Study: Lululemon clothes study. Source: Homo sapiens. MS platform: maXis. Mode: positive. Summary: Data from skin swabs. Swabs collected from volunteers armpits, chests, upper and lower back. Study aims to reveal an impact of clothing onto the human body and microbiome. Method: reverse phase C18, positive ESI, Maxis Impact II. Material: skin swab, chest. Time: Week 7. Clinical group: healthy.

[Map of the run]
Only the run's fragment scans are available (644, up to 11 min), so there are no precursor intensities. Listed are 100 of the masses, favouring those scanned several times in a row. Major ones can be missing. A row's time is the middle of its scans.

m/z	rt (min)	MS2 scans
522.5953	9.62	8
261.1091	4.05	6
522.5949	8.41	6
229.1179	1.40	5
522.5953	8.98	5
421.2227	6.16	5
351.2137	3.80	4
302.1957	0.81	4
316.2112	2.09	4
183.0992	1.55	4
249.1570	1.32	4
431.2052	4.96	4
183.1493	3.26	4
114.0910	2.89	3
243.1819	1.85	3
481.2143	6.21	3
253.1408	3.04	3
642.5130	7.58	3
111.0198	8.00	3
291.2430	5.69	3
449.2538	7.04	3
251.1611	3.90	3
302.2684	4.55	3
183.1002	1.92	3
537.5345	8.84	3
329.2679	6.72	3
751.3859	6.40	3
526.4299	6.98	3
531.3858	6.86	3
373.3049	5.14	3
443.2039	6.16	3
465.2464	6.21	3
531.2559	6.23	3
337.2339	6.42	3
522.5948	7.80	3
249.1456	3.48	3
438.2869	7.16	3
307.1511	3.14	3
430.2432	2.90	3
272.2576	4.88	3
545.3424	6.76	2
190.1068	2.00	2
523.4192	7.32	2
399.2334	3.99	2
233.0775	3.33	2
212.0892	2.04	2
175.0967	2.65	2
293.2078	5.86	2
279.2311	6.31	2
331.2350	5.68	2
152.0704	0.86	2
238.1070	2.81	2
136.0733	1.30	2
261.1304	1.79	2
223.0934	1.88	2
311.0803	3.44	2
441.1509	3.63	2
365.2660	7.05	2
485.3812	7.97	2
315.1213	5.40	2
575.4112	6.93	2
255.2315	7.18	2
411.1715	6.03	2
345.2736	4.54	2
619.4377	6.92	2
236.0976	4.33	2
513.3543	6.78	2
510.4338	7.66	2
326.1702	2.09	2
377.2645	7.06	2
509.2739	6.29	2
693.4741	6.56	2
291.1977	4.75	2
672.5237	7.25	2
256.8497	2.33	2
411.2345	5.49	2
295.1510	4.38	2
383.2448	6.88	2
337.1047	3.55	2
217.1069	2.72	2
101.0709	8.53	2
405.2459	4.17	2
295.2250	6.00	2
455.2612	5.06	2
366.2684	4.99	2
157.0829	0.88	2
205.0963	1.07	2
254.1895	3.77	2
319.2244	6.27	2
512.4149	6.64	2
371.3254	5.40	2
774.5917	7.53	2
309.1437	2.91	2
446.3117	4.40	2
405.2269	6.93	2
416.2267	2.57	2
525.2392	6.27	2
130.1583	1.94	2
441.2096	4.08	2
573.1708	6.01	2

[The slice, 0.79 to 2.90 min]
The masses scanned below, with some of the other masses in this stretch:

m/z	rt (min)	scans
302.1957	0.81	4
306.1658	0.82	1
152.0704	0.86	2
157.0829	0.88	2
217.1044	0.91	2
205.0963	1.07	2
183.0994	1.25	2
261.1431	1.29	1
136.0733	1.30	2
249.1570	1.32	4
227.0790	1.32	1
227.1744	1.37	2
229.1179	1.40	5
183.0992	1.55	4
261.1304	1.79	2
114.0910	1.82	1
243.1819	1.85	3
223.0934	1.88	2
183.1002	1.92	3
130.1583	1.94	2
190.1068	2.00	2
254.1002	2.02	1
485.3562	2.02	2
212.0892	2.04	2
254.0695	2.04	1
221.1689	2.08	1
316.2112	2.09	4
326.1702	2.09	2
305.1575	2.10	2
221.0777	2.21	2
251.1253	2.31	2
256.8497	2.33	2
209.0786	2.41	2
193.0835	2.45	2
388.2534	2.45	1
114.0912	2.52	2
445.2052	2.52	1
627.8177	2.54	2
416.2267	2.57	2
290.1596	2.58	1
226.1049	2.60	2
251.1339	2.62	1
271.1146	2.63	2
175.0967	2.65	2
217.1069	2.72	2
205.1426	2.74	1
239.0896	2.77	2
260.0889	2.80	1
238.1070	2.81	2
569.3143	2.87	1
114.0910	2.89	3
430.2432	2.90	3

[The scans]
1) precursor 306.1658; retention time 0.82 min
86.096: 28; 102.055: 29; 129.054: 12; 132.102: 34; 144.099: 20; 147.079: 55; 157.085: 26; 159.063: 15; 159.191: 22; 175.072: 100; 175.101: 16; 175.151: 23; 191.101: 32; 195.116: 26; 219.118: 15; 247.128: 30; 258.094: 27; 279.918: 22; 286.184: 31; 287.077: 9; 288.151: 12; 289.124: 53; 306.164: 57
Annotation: Ion formula probably C12H24N3O6+. A better scan would help confirm this. (p = 0.78).
Possible structures for C12H23N3O6 [M+H]+ (probability): 0.13 Leu-Ser-Ser, CC(C)CC(N)C(=O)NC(CO)C(=O)NC(CO)C(=O)O; 0.10 Ser-Ser-Ile, CCC(C)C(NC(=O)C(CO)NC(=O)C(N)CO)C(=O)O; 0.10 Ser-Ser-Leu, CC(C)CC(NC(=O)C(CO)NC(=O)C(N)CO)C(=O)O; 0.03 Ser-Leu-Ser, CC(C)CC(NC(=O)C(N)CO)C(=O)NC(CO)C(=O)O; 0.64 something else
Peak formulas, by exact mass: 86.096 = C5H12N+; 102.055 = C4H8NO2+; 129.054 = C6H9O3+; 132.102 = C6H14NO2+; 157.085 = C8H13O3+; 175.072 = C6H11N2O4+; 191.101 = C7H15N2O4+; 247.128 = C10H19N2O5+ loss of C2H5NO; 306.164 = C12H24N3O6+ precursor

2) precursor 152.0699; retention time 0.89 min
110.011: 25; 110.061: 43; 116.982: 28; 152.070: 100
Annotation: C8H10NO2+; most likely C8H9NO2 as [M+H]+. No structure assigned.

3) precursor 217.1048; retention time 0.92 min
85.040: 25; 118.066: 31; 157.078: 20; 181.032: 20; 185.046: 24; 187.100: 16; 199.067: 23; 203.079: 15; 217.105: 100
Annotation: Ion formula probably C10H17O5+. A better scan would help confirm this.

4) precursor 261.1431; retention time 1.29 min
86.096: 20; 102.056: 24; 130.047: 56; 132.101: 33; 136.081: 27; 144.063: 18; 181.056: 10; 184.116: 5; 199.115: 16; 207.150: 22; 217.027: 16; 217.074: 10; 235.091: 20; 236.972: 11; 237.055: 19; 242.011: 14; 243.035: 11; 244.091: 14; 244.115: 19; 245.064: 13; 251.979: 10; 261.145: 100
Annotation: Composition C11H21N2O5+; not identified further. A better scan would help confirm this. Much of the strong signal is not assigned to this ion.

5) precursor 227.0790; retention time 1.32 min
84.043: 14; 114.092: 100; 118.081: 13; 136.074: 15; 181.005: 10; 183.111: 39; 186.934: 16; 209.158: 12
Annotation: Composition C11H12N2NaO2+; not identified further. Another ion of the same compound would help confirm this.

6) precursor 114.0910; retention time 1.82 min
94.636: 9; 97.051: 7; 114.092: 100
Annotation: Composition C6H12NO+; not identified further. A better scan would help confirm this.

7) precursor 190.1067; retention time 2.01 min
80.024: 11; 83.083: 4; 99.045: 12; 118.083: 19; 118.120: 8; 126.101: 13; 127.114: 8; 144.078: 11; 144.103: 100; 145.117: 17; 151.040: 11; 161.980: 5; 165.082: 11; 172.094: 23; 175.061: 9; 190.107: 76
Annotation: Ion formula probably C8H16NO4+. (p = 0.81). Class: Carboxylic acids and derivatives.
Peak formulas, by exact mass: 99.045 = C5H7O2+ loss of C3H9NO2; 144.103 = C7H14NO2+ loss of CH2O2; 190.107 = C8H16NO4+ precursor

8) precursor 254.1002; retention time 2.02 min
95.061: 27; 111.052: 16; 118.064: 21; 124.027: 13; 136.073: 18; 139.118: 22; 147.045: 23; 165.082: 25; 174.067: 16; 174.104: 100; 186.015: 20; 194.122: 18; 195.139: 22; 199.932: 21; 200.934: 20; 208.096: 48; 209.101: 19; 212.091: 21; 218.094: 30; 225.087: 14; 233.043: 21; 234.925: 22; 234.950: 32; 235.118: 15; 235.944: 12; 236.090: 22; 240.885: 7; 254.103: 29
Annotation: Composition C12H16NO5+; not identified further. A better scan would help confirm this.

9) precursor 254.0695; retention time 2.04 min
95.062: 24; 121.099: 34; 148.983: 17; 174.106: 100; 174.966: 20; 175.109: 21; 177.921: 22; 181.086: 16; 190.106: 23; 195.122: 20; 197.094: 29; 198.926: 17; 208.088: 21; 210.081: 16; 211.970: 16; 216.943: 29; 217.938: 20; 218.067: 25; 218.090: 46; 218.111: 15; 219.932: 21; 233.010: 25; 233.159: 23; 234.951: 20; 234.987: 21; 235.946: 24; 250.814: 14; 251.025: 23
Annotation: Mass differences fit CO2 to 210.081. Low-mass fragments fit 95.062 C5H7N2+. Formula: undetermined. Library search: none.

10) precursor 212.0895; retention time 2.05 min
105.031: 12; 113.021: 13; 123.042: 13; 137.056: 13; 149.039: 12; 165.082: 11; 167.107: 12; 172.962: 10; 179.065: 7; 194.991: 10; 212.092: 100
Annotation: Composition C8H15NNaO4+; not identified further. Another ion of the same compound would help confirm this.

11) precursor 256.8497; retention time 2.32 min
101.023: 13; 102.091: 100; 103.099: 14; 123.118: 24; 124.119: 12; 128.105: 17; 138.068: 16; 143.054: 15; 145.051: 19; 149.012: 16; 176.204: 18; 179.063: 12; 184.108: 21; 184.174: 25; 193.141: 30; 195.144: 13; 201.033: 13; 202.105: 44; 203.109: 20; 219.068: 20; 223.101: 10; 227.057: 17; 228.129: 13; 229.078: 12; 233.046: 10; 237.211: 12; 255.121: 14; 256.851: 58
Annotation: Formula: undetermined. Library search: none.

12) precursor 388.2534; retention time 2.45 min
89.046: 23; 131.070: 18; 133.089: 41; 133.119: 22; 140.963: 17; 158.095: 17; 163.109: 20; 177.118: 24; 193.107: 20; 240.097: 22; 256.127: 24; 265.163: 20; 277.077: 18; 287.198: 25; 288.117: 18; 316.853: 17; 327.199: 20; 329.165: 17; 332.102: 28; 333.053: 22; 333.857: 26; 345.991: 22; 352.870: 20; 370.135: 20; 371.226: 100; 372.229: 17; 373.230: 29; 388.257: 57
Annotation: Composition C16H38NO9+; not identified further. A better scan would help confirm this. Much of the strong signal is not assigned to this ion.

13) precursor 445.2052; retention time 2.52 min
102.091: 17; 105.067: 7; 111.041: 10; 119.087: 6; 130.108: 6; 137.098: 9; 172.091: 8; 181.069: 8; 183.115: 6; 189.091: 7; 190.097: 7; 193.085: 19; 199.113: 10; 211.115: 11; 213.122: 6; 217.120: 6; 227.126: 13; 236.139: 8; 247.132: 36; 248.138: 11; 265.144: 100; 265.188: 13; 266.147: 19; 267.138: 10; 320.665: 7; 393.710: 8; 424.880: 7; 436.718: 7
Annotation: [M+H]+ of C21H32O10; a weak lead is dihydrophaseic acid 4-O-glucoside, CC(C=CC1(O)C2(C)COC1(C)CC(OC1OC(CO)C(O)C(O)C1O)C2)=CC(=O)O or something close to it. (p = 0.52).
Peak formulas, by exact mass: 119.087 = C9H11+; 181.069 = C6H13O6+; 189.091 = C12H13O2+; 193.085 = C11H13O3+; 199.113 = C14H15O+; 211.115 = C8H19O6+; 217.120 = C14H17O2+; 227.126 = C12H19O4+; 247.132 = C15H19O3+; 265.144 = C15H21O4+; 267.138 = C18H19O2+

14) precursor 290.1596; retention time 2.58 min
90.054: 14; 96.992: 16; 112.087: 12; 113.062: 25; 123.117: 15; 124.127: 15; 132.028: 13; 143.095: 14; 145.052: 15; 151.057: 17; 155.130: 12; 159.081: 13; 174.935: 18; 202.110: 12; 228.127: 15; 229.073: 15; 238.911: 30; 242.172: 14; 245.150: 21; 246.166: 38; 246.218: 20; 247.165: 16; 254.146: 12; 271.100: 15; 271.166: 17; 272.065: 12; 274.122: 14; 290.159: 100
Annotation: Low-mass fragments fit 113.062 C6H9O2+, 90.054 C3H8NO2+. Formula: undetermined. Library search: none.

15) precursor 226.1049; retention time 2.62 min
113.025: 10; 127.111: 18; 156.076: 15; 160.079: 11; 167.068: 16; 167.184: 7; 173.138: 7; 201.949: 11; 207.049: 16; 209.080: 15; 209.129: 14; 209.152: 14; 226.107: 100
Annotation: Ion formula probably C9H17NNaO4+. Another ion of the same compound would help confirm this.

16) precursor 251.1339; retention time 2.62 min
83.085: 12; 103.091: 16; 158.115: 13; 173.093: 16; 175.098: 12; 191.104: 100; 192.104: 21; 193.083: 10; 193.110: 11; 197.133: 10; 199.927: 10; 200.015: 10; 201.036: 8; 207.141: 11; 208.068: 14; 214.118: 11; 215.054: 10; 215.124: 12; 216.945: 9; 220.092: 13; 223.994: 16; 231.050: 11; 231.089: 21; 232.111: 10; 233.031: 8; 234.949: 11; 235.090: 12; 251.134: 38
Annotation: Mass differences fit CH5N to 220.092. Low-mass fragments fit 83.085 C6H11+. Formula: undetermined. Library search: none.

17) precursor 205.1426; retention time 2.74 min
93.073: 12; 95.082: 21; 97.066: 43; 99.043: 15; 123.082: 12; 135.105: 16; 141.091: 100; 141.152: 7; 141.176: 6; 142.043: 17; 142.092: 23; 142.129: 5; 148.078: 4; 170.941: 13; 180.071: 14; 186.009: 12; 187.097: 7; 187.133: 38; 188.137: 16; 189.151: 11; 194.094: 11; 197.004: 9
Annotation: C10H21O4+; most likely C10H20O4 as [M+H]+. No structure assigned. A better scan would help confirm this. (p = 0.91).
Peak formulas, by exact mass: 97.066 = C6H9O+; 99.043 = C5H7O2+; 123.082 = C8H11O+; 141.091 = C8H13O2+; 187.133 = C10H19O3+ loss of H2O

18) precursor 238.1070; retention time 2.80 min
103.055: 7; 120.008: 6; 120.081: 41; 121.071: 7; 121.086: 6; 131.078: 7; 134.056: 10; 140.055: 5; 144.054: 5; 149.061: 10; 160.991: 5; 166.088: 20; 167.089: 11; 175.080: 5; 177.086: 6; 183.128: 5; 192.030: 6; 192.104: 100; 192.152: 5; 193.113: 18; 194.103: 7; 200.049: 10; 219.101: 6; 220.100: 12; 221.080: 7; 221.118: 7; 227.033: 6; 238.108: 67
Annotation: C12H16NO4+; most likely C12H15NO4 as [M+H]+. No structure assigned. A better scan would help confirm this. (p = 0.79).
Possible structures for C12H15NO4 [M+H]+ (probability): 0.39 N-lactoyl-phenylalanine, CC(O)C(=O)NC(Cc1ccccc1)C(=O)O; 0.05 2-[(2-methoxyacetyl)amino]-3-phenylpropanoic acid, COCC(=O)NC(Cc1ccccc1)C(=O)O; 0.03 3-hydroxypropionyl phenylalanine, O=C(CCO)NC(Cc1ccccc1)C(=O)O; 0.53 something else
Peak formulas, by exact mass: 103.055 = C8H7+; 120.081 = C8H10N+; 149.061 = C9H9O2+ loss of C3H7NO2; 166.088 = C9H12NO2+ loss of C3H4O2; 192.104 = C11H14NO2+ loss of CH2O2; 221.080 = C12H13O4+ loss of NH3; 238.108 = C12H16NO4+ precursor

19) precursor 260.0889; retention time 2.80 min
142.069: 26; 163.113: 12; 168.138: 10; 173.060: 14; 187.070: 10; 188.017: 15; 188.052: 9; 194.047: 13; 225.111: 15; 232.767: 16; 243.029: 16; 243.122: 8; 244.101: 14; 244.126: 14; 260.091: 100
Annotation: Comes out with scan 18, and together they fit one molecule, C12H15NO4, as [M+H]+ there and [M+Na]+ here. That would make the ion C12H15NNaO4+.

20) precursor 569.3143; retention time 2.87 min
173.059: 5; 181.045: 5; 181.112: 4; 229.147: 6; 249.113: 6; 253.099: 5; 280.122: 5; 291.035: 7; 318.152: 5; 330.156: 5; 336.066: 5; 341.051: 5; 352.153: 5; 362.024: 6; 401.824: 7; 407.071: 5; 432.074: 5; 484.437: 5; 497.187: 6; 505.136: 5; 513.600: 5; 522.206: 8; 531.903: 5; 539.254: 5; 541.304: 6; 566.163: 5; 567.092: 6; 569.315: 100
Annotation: Ion formula probably C24H50NaO13+. Another ion of the same compound would help confirm this.

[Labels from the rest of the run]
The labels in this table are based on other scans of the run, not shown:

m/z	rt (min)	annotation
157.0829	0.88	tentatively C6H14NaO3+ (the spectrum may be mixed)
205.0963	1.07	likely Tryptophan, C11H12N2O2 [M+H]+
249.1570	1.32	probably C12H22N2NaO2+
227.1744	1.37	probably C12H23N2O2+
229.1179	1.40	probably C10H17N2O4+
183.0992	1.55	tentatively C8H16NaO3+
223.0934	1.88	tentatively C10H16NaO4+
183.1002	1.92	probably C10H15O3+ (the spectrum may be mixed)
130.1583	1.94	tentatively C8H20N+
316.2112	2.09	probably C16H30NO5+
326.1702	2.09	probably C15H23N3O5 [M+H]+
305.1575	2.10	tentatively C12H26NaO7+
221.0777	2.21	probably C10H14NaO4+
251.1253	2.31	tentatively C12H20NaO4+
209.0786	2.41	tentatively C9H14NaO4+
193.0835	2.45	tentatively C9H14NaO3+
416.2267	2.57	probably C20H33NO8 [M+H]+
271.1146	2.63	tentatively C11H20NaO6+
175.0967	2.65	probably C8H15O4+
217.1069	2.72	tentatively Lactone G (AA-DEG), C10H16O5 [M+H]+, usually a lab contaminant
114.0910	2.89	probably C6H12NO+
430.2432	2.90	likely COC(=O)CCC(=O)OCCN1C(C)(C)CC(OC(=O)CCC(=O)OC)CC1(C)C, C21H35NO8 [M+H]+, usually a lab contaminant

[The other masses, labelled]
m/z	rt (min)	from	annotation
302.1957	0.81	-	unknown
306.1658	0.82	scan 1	tentatively C12H24N3O6+
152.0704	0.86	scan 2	probably C8H9NO2 [M+H]+
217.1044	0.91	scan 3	tentatively C10H17O5+
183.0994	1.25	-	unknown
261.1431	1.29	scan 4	probably C11H21N2O5+ (the spectrum may be mixed)
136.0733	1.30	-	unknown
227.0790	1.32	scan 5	probably C11H12N2NaO2+
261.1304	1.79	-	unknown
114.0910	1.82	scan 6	probably C6H12NO+
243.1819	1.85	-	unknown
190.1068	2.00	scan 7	tentatively C8H16NO4+
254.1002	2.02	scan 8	probably C12H16NO5+
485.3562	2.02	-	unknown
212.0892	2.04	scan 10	probably C8H15NNaO4+
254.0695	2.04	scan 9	unknown
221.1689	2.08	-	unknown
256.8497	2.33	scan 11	unknown
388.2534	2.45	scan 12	probably C16H38NO9+ (the spectrum may be mixed)
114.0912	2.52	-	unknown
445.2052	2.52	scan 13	tentatively dihydrophaseic acid 4-O-glucoside or an isomer, C21H32O10 [M+H]+
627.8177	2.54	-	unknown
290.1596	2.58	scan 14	unknown
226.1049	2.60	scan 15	tentatively C9H17NNaO4+
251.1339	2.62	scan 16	unknown
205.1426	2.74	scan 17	probably C10H20O4 [M+H]+
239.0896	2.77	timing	probably [M+Na]+ of the molecule that gives 217.1069 (tentatively Lactone G (AA-DEG)), usually a lab contaminant
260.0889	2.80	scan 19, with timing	probably [M+Na]+ of the molecule that gives 238.1070 (C12H15NO4)
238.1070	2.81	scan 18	probably C12H15NO4 [M+H]+
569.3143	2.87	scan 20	tentatively C24H50NaO13+

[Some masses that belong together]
- At 2.72 min, 2 masses probably come from one molecule, tentatively Lactone G (AA-DEG) (C10H16O5), usually a lab contaminant: 217.1069 [M+H]+ and 239.0896 [M+Na]+.
- At 2.81 min, 2 masses probably come from one molecule, C12H15NO4: 238.1070 [M+H]+ and 260.0889 [M+Na]+.